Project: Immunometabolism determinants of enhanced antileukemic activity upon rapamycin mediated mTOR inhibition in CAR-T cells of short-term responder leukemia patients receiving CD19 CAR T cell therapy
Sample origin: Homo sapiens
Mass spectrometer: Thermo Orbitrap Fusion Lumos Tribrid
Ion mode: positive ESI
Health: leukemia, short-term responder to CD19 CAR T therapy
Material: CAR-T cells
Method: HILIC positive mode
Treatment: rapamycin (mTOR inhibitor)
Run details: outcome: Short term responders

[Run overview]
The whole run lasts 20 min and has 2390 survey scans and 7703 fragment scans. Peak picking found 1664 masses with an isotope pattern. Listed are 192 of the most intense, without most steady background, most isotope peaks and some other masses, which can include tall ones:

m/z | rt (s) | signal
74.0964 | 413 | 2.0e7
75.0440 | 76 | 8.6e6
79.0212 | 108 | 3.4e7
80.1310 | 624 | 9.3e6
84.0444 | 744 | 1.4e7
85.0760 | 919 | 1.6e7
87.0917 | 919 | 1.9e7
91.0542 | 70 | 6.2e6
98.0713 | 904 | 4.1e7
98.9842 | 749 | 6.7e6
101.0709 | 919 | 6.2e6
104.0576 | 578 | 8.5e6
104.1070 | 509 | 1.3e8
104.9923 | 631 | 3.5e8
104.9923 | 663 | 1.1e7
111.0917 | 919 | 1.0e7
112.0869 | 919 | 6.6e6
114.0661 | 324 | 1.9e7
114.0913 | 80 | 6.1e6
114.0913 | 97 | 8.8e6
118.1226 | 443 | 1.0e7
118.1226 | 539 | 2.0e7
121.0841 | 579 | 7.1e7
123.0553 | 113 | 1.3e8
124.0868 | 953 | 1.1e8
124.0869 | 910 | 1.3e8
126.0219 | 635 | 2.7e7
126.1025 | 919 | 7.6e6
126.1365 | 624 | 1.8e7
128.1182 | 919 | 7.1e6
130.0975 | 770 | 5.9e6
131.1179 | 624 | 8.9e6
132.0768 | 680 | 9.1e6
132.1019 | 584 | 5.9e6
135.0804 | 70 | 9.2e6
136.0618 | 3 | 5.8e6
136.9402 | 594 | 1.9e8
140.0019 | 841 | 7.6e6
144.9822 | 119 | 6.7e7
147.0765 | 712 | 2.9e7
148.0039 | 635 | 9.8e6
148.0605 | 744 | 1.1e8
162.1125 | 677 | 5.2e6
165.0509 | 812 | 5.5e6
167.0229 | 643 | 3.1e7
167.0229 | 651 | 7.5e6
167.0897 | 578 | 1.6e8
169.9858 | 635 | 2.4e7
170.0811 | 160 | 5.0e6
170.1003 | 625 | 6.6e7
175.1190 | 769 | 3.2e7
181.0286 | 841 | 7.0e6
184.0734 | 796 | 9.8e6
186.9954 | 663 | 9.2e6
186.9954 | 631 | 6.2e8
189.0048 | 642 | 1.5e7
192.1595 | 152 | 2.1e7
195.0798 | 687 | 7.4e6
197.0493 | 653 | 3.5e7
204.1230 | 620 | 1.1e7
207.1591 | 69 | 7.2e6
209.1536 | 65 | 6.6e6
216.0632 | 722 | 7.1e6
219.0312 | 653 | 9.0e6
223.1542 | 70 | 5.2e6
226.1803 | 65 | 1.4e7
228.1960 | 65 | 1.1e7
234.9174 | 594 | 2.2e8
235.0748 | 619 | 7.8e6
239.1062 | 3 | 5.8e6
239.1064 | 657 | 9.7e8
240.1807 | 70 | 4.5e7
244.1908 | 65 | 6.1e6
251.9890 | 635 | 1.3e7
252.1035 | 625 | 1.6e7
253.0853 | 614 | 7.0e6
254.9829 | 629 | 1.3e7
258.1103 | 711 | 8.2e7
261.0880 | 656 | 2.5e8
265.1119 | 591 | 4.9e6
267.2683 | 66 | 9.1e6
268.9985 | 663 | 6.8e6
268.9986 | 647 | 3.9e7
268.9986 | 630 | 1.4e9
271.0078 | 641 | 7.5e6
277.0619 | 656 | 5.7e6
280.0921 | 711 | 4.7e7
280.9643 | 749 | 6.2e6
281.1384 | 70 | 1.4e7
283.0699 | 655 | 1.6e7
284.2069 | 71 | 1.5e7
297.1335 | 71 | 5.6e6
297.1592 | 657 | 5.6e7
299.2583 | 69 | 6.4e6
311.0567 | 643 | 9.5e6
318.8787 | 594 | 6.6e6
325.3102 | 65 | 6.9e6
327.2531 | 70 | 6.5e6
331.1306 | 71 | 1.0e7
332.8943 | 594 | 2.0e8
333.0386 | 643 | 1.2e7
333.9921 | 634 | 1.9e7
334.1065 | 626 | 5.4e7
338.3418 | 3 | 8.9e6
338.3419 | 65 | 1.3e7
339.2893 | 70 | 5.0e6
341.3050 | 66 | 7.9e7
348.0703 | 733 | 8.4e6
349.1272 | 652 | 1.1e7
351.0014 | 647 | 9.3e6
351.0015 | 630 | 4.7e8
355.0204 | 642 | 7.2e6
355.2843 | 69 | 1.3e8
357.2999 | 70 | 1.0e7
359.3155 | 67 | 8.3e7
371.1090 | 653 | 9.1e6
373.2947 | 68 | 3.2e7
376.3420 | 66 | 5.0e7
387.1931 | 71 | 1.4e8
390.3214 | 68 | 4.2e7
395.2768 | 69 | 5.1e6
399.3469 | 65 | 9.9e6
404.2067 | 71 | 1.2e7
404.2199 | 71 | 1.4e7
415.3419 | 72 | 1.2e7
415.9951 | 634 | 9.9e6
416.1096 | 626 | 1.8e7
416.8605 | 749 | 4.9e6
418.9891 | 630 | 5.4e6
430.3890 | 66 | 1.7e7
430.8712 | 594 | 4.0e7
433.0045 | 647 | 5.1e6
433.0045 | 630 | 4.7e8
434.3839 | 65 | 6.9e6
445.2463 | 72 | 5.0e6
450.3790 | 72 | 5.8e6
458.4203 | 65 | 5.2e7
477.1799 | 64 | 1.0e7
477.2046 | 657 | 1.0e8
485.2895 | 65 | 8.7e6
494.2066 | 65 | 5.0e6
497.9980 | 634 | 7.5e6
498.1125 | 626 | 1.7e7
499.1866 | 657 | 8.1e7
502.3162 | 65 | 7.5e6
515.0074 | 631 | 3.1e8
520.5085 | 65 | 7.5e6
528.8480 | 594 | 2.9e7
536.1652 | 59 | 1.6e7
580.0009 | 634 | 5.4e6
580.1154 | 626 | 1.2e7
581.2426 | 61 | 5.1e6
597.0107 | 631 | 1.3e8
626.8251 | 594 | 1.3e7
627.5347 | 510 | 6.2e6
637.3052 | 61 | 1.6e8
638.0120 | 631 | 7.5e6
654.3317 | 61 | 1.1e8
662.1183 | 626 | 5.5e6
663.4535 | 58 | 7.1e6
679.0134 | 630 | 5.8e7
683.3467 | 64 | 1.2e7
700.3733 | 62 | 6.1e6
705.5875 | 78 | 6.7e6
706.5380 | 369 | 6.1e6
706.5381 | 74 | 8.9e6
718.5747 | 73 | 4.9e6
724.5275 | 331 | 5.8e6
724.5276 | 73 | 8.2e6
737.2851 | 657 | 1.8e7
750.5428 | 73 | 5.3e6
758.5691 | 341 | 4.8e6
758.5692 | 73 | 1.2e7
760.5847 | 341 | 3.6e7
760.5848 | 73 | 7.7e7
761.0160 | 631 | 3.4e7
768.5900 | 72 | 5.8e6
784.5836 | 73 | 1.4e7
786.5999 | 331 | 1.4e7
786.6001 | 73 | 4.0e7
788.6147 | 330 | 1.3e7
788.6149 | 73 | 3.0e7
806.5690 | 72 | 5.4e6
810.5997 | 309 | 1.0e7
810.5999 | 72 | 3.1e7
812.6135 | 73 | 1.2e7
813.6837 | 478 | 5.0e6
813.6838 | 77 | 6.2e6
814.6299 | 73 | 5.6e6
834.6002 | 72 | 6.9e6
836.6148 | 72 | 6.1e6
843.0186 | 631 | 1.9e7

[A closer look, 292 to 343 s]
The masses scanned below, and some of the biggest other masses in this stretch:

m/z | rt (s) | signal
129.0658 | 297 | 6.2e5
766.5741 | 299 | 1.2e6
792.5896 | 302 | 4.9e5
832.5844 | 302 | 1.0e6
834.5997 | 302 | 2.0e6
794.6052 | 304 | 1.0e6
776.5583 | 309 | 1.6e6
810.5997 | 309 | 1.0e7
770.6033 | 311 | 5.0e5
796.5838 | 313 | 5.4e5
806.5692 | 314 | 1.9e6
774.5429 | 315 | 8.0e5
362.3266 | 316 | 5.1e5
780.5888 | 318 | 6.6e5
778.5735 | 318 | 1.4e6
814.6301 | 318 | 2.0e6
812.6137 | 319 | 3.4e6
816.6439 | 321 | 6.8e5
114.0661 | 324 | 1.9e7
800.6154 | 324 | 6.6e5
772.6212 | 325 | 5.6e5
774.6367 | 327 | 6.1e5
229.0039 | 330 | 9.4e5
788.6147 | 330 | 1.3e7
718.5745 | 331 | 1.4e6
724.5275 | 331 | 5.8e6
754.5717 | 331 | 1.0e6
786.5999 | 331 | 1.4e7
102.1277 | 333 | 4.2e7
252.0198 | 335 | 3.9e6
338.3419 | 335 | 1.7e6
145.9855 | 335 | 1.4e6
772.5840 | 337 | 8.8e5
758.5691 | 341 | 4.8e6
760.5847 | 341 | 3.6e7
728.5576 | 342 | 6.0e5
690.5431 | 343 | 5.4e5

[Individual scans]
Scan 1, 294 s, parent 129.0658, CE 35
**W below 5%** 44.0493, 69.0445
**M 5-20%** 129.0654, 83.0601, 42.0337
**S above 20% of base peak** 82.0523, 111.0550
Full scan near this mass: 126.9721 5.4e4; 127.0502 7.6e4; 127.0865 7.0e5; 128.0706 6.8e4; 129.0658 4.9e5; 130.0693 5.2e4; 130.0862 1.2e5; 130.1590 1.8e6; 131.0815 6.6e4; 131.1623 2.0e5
Ion C5H9N2O2+, likely [M+H]+ of C5H8N2O2; structure open.
Candidates for C5H8N2O2 [M+H]+, with the chance of each: 2-(1H-imidazol-5-yl)ethane-1,1-diol, OC(O)Cc1cnc[nH]1, p=0.36; 2-(1H-imidazol-2-yl)ethane-1,1-diol, OC(O)Cc1ncc[nH]1, p=0.12; 1-(1H-imidazol-2-yl)ethane-1,2-diol, OCC(O)c1ncc[nH]1, p=0.06; not listed, p=0.46
Peak formulas, by exact mass: 42.0337: C2H4N+; 83.0601: C4H7N2+; 111.0550: C5H7N2O+; 129.0654: precursor

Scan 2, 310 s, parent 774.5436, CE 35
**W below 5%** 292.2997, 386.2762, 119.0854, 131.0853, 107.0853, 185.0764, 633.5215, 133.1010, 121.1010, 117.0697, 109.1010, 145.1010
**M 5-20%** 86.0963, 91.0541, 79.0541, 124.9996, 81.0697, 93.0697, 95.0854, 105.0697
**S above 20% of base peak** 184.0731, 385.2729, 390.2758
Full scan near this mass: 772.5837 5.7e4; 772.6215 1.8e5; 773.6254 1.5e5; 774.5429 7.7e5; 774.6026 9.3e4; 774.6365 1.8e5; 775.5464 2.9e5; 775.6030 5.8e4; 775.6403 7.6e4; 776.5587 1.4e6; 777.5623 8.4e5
Composition C45H77NO7P+; not identified further. Likely class: Glycerophospholipids.
Peak formulas, by exact mass: 79.0541: C6H7+; 81.0697: C6H9+; 86.0963: C5H12N+; 91.0541: C7H7+; 93.0697: C7H9+; 95.0854: C7H11+; 105.0697: C8H9+; 119.0854: C9H11+; 124.9996: C2H6O4P+; 131.0853: C10H11+; 184.0731: C5H15NO4P+; 292.2997: C20H38N+; 385.2729: C25H37O3+; 390.2758: C20H41NO4P+

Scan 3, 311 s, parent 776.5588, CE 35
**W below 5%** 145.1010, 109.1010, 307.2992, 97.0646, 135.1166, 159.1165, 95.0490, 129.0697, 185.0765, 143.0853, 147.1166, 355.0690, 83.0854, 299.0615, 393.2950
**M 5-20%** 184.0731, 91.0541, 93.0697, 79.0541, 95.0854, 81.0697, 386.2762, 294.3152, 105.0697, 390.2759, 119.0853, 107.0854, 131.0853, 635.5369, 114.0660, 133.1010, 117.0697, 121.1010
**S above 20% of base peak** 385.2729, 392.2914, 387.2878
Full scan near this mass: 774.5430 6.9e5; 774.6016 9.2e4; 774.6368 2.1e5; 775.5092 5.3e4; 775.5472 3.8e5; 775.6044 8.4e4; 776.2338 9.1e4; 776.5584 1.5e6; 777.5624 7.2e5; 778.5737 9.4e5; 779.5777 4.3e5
Composition C45H79NO7P+; not identified further.
Peak formulas, by exact mass: 79.0541: C6H7+; 81.0697: C6H9+; 91.0541: C7H7+; 93.0697: C7H9+; 95.0854: C7H11+; 105.0697: C8H9+; 107.0854: C8H11+; 117.0697: C9H9+; 119.0853: C9H11+; 121.1010: C9H13+; 131.0853: C10H11+; 133.1010: C10H13+; 145.1010: C11H13+; 184.0731: C5H15NO4P+; 294.3152: C20H40N+; 385.2729: C25H37O3+; 387.2878: C25H39O3+; 390.2759: C20H41NO4P+; 392.2914: C20H43NO4P+

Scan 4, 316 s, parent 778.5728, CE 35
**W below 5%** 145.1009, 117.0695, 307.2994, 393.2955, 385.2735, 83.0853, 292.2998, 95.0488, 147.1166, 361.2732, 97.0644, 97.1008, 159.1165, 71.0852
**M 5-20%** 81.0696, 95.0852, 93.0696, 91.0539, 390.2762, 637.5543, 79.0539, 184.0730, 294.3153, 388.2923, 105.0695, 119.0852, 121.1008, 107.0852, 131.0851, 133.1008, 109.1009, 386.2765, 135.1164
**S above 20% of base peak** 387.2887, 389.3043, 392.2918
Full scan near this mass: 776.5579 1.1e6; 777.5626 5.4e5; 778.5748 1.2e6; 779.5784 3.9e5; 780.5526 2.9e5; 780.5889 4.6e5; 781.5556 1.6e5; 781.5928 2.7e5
Composition C45H81NO7P+; not identified further.
Peak formulas, by exact mass: 79.0539: C6H7+; 81.0696: C6H9+; 91.0539: C7H7+; 93.0696: C7H9+; 95.0852: C7H11+; 105.0695: C8H9+; 107.0852: C8H11+; 109.1009: C8H13+; 117.0695: C9H9+; 119.0852: C9H11+; 121.1008: C9H13+; 131.0851: C10H11+; 133.1008: C10H13+; 135.1164: C10H15+; 145.1009: C11H13+; 184.0730: C5H15NO4P+; 294.3153: C20H40N+; 307.2994: C21H39O+; 387.2887: C25H39O3+; 389.3043: C25H41O3+; 390.2762: C20H41NO4P+; 392.2918: C20H43NO4P+; 637.5543: C43H73O3+

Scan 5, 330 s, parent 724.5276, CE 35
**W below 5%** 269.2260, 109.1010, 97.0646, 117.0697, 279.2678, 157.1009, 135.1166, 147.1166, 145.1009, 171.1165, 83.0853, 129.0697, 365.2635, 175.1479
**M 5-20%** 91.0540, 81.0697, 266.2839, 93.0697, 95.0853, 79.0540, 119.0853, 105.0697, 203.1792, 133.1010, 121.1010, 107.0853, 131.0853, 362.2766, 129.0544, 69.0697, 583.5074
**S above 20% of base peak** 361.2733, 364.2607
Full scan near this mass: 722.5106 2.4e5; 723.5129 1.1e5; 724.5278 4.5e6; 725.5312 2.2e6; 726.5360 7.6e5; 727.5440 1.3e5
[M+H]+ of PE O-36:5, C41H74NO7P.
Peak formulas, by exact mass: 69.0697: C5H9+; 79.0540: C6H7+; 81.0697: C6H9+; 91.0540: C7H7+; 93.0697: C7H9+; 95.0853: C7H11+; 97.0646: C6H9O+; 105.0697: C8H9+; 107.0853: C8H11+; 109.1010: C8H13+; 119.0853: C9H11+; 121.1010: C9H13+; 129.0544: C6H9O3+; 131.0853: C10H11+; 133.1010: C10H13+; 203.1792: C15H23+; 266.2839: C18H36N+; 269.2260: C20H29+; 361.2733: C23H37O3+; 364.2607: C18H39NO4P+; 583.5074: C39H67O3+

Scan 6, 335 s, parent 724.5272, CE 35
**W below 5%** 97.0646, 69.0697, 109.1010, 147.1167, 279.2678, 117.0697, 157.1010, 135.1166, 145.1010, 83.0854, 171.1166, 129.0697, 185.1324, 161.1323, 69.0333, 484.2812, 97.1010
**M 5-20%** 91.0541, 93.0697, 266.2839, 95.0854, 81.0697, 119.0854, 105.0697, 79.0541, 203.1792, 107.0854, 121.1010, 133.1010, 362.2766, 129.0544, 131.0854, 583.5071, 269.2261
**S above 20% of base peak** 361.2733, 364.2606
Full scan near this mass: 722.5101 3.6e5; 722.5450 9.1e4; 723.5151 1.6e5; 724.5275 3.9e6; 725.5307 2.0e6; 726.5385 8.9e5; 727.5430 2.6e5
[M+H]+ of PE O-36:5, C41H74NO7P.
Peak formulas, by exact mass: 69.0697: C5H9+; 79.0541: C6H7+; 81.0697: C6H9+; 91.0541: C7H7+; 93.0697: C7H9+; 95.0854: C7H11+; 97.0646: C6H9O+; 105.0697: C8H9+; 107.0854: C8H11+; 109.1010: C8H13+; 119.0854: C9H11+; 121.1010: C9H13+; 129.0544: C6H9O3+; 131.0854: C10H11+; 133.1010: C10H13+; 147.1167: C11H15+; 203.1792: C15H23+; 266.2839: C18H36N+; 269.2261: C20H29+; 361.2733: C23H37O3+; 364.2606: C18H39NO4P+; 583.5071: C39H67O3+

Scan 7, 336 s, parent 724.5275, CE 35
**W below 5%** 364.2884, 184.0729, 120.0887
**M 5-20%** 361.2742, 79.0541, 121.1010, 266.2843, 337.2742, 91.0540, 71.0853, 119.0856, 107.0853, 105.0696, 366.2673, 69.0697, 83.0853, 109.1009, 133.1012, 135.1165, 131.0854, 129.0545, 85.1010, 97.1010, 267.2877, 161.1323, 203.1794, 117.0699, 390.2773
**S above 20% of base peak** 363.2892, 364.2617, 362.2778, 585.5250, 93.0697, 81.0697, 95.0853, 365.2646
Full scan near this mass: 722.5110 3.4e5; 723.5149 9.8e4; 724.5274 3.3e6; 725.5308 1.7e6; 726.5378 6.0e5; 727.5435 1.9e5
Composition C41H75NO7P+; not identified further. Likely class: Glycerophospholipids.
Peak formulas, by exact mass: 69.0697: C5H9+; 71.0853: C5H11+; 79.0541: C6H7+; 81.0697: C6H9+; 83.0853: C6H11+; 85.1010: C6H13+; 91.0540: C7H7+; 93.0697: C7H9+; 95.0853: C7H11+; 97.1010: C7H13+; 105.0696: C8H9+; 107.0853: C8H11+; 109.1009: C8H13+; 117.0699: C9H9+; 119.0856: C9H11+; 121.1010: C9H13+; 129.0545: C6H9O3+; 131.0854: C10H11+; 133.1012: C10H13+; 135.1165: C10H15+; 161.1323: C12H17+; 184.0729: C5H15NO4P+; 203.1794: C15H23+; 266.2843: C18H36N+; 363.2892: C23H39O3+; 364.2617: C25H34NO+; 390.2773: C27H36NO+

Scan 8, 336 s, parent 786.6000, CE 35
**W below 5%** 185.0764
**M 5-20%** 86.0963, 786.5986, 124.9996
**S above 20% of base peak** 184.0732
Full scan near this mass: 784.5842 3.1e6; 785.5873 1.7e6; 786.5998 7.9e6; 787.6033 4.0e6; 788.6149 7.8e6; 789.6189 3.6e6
phosphatidylcholine; PC 36:2; C44H84NO8P; [M+H]+.
Peak formulas, by exact mass: 86.0963: C5H12N+; 124.9996: C2H6O4P+; 184.0732: C5H15NO4P+; 786.5986: precursor

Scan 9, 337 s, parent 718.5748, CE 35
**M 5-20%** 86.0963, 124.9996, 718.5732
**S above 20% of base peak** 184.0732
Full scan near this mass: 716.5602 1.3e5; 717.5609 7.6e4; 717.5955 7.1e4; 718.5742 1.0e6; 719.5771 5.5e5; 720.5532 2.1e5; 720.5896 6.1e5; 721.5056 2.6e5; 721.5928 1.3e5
ether phosphatidylcholine; PC O-32:1; C40H80NO7P; [M+H]+.
Peak formulas, by exact mass: 86.0963: C5H12N+; 124.9996: C2H6O4P+; 184.0732: C5H15NO4P+; 718.5732: precursor

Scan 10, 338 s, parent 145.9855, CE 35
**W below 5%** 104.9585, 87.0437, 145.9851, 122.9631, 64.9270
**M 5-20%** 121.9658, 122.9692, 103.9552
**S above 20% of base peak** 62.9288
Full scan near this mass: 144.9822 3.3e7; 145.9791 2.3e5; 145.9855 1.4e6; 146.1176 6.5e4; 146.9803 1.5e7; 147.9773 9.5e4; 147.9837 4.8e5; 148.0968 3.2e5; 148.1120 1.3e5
Likely inorganic or metal-containing ion.

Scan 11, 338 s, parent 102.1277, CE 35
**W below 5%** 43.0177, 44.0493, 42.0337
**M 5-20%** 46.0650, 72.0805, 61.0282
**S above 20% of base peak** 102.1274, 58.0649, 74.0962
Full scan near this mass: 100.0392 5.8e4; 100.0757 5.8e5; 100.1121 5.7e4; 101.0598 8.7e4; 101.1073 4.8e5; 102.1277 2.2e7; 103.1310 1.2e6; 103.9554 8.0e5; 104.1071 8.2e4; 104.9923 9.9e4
Composition C6H16N+; not identified further.
Peak formulas, by exact mass: 44.0493: C2H6N+; 46.0650: C2H8N+; 58.0649: C3H8N+; 72.0805: C4H10N+; 74.0962: C4H12N+; 102.1274: precursor

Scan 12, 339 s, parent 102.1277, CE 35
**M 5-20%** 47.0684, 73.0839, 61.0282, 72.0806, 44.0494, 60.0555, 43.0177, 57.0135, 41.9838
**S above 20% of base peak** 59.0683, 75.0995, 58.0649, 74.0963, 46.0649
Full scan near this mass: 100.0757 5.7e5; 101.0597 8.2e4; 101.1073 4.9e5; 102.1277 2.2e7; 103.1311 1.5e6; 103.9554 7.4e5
Composition C6H16N+; not identified further. Much of the strong signal is not assigned to this ion.

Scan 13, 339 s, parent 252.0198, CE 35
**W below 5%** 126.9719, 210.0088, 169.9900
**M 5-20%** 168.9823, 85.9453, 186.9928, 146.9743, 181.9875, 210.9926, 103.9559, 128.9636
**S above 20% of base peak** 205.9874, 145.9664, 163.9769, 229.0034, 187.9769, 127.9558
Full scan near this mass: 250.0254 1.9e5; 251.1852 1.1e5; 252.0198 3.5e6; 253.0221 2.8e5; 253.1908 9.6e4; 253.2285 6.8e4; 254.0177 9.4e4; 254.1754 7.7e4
Likely inorganic or metal-containing ion.

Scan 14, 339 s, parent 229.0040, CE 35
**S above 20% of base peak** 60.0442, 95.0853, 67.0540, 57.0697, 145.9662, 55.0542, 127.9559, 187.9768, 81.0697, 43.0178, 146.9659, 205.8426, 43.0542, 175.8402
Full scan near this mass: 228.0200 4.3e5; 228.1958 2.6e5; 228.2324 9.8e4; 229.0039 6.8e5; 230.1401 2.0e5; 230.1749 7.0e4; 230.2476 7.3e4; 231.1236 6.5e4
Unknown.

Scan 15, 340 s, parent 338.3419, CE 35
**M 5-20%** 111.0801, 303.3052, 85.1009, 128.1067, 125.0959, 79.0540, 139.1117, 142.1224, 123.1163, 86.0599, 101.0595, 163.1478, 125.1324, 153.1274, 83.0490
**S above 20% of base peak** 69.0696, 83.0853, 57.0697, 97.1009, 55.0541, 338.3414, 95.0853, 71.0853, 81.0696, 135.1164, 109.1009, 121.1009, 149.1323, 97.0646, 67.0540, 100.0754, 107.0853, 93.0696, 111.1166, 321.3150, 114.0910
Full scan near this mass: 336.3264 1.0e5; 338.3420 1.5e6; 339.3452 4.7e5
Ion C22H44NO+, likely [M+H]+ of C22H43NO; structure open. Likely class: Fatty Acyls.
Peak formulas, by exact mass: 55.0541: C4H7+; 57.0697: C4H9+; 67.0540: C5H7+; 69.0696: C5H9+; 71.0853: C5H11+; 79.0540: C6H7+; 81.0696: C6H9+; 83.0490: C5H7O+; 83.0853: C6H11+; 85.1009: C6H13+; 86.0599: C4H8NO+; 93.0696: C7H9+; 95.0853: C7H11+; 97.0646: C6H9O+; 97.1009: C7H13+; 100.0754: C5H10NO+; 107.0853: C8H11+; 109.1009: C8H13+; 111.0801: C7H11O+; 111.1166: C8H15+; 114.0910: C6H12NO+; 121.1009: C9H13+; 123.1163: C9H15+; 125.0959: C8H13O+; 125.1324: C9H17+; 128.1067: C7H14NO+; 135.1164: C10H15+; 139.1117: C9H15O+; 142.1224: C8H16NO+; 149.1323: C11H17+; 153.1274: C10H17O+; 163.1478: C12H19+; 321.3150: C22H41O+; 338.3414: precursor

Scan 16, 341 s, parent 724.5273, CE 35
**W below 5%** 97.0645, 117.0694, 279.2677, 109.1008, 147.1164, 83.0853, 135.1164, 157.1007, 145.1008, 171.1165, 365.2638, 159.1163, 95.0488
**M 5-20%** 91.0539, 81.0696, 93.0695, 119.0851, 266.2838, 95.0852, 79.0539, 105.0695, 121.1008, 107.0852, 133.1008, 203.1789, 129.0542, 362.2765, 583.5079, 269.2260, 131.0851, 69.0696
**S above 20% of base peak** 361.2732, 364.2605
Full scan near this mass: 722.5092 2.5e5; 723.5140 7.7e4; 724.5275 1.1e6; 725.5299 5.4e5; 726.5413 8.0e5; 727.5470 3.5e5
[M+H]+ of PE O-36:5, C41H74NO7P.
Peak formulas, by exact mass: 69.0696: C5H9+; 79.0539: C6H7+; 81.0696: C6H9+; 91.0539: C7H7+; 93.0695: C7H9+; 95.0852: C7H11+; 97.0645: C6H9O+; 105.0695: C8H9+; 107.0852: C8H11+; 109.1008: C8H13+; 117.0694: C9H9+; 119.0851: C9H11+; 121.1008: C9H13+; 129.0542: C6H9O3+; 131.0851: C10H11+; 133.1008: C10H13+; 203.1789: C15H23+; 266.2838: C18H36N+; 269.2260: C20H29+; 279.2677: C19H35O+; 361.2732: C23H37O3+; 364.2605: C18H39NO4P+; 583.5079: C39H67O3+

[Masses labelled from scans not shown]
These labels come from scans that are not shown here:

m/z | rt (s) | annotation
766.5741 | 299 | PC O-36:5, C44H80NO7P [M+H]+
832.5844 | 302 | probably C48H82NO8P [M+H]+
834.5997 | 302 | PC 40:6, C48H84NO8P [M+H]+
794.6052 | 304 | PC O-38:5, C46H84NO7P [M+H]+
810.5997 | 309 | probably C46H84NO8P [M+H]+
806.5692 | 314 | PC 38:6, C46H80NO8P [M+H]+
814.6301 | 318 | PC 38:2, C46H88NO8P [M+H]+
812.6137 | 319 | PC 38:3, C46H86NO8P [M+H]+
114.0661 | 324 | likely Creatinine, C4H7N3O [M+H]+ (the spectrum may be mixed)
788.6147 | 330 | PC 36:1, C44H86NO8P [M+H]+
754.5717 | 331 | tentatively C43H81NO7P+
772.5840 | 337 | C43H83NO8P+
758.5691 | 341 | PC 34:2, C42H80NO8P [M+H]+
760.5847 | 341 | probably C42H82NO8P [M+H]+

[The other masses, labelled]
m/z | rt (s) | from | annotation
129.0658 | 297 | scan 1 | probably C5H8N2O2 [M+H]+
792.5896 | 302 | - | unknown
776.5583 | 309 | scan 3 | C45H79NO7P+
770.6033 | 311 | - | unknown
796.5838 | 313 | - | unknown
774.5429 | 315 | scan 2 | C45H77NO7P+
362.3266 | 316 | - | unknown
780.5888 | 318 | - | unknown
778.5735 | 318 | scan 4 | C45H81NO7P+
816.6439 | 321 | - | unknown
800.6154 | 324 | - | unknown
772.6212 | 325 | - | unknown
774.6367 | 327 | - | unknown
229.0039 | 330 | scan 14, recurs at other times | unknown (perhaps background, or a peak's tail)
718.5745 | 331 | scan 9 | PC O-32:1, C40H80NO7P [M+H]+
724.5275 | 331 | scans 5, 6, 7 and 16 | PE O-36:5, C41H74NO7P [M+H]+
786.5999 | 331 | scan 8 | PC 36:2, C44H84NO8P [M+H]+
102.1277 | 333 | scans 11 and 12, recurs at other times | C6H16N+ (perhaps background, or a peak's tail)
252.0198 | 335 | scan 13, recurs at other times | probably an inorganic or metal-containing ion (perhaps background, or a peak's tail)
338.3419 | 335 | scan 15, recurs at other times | probably C22H43NO [M+H]+ (perhaps background, or a peak's tail)
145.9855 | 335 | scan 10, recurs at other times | probably an inorganic or metal-containing ion (perhaps background, or a peak's tail)
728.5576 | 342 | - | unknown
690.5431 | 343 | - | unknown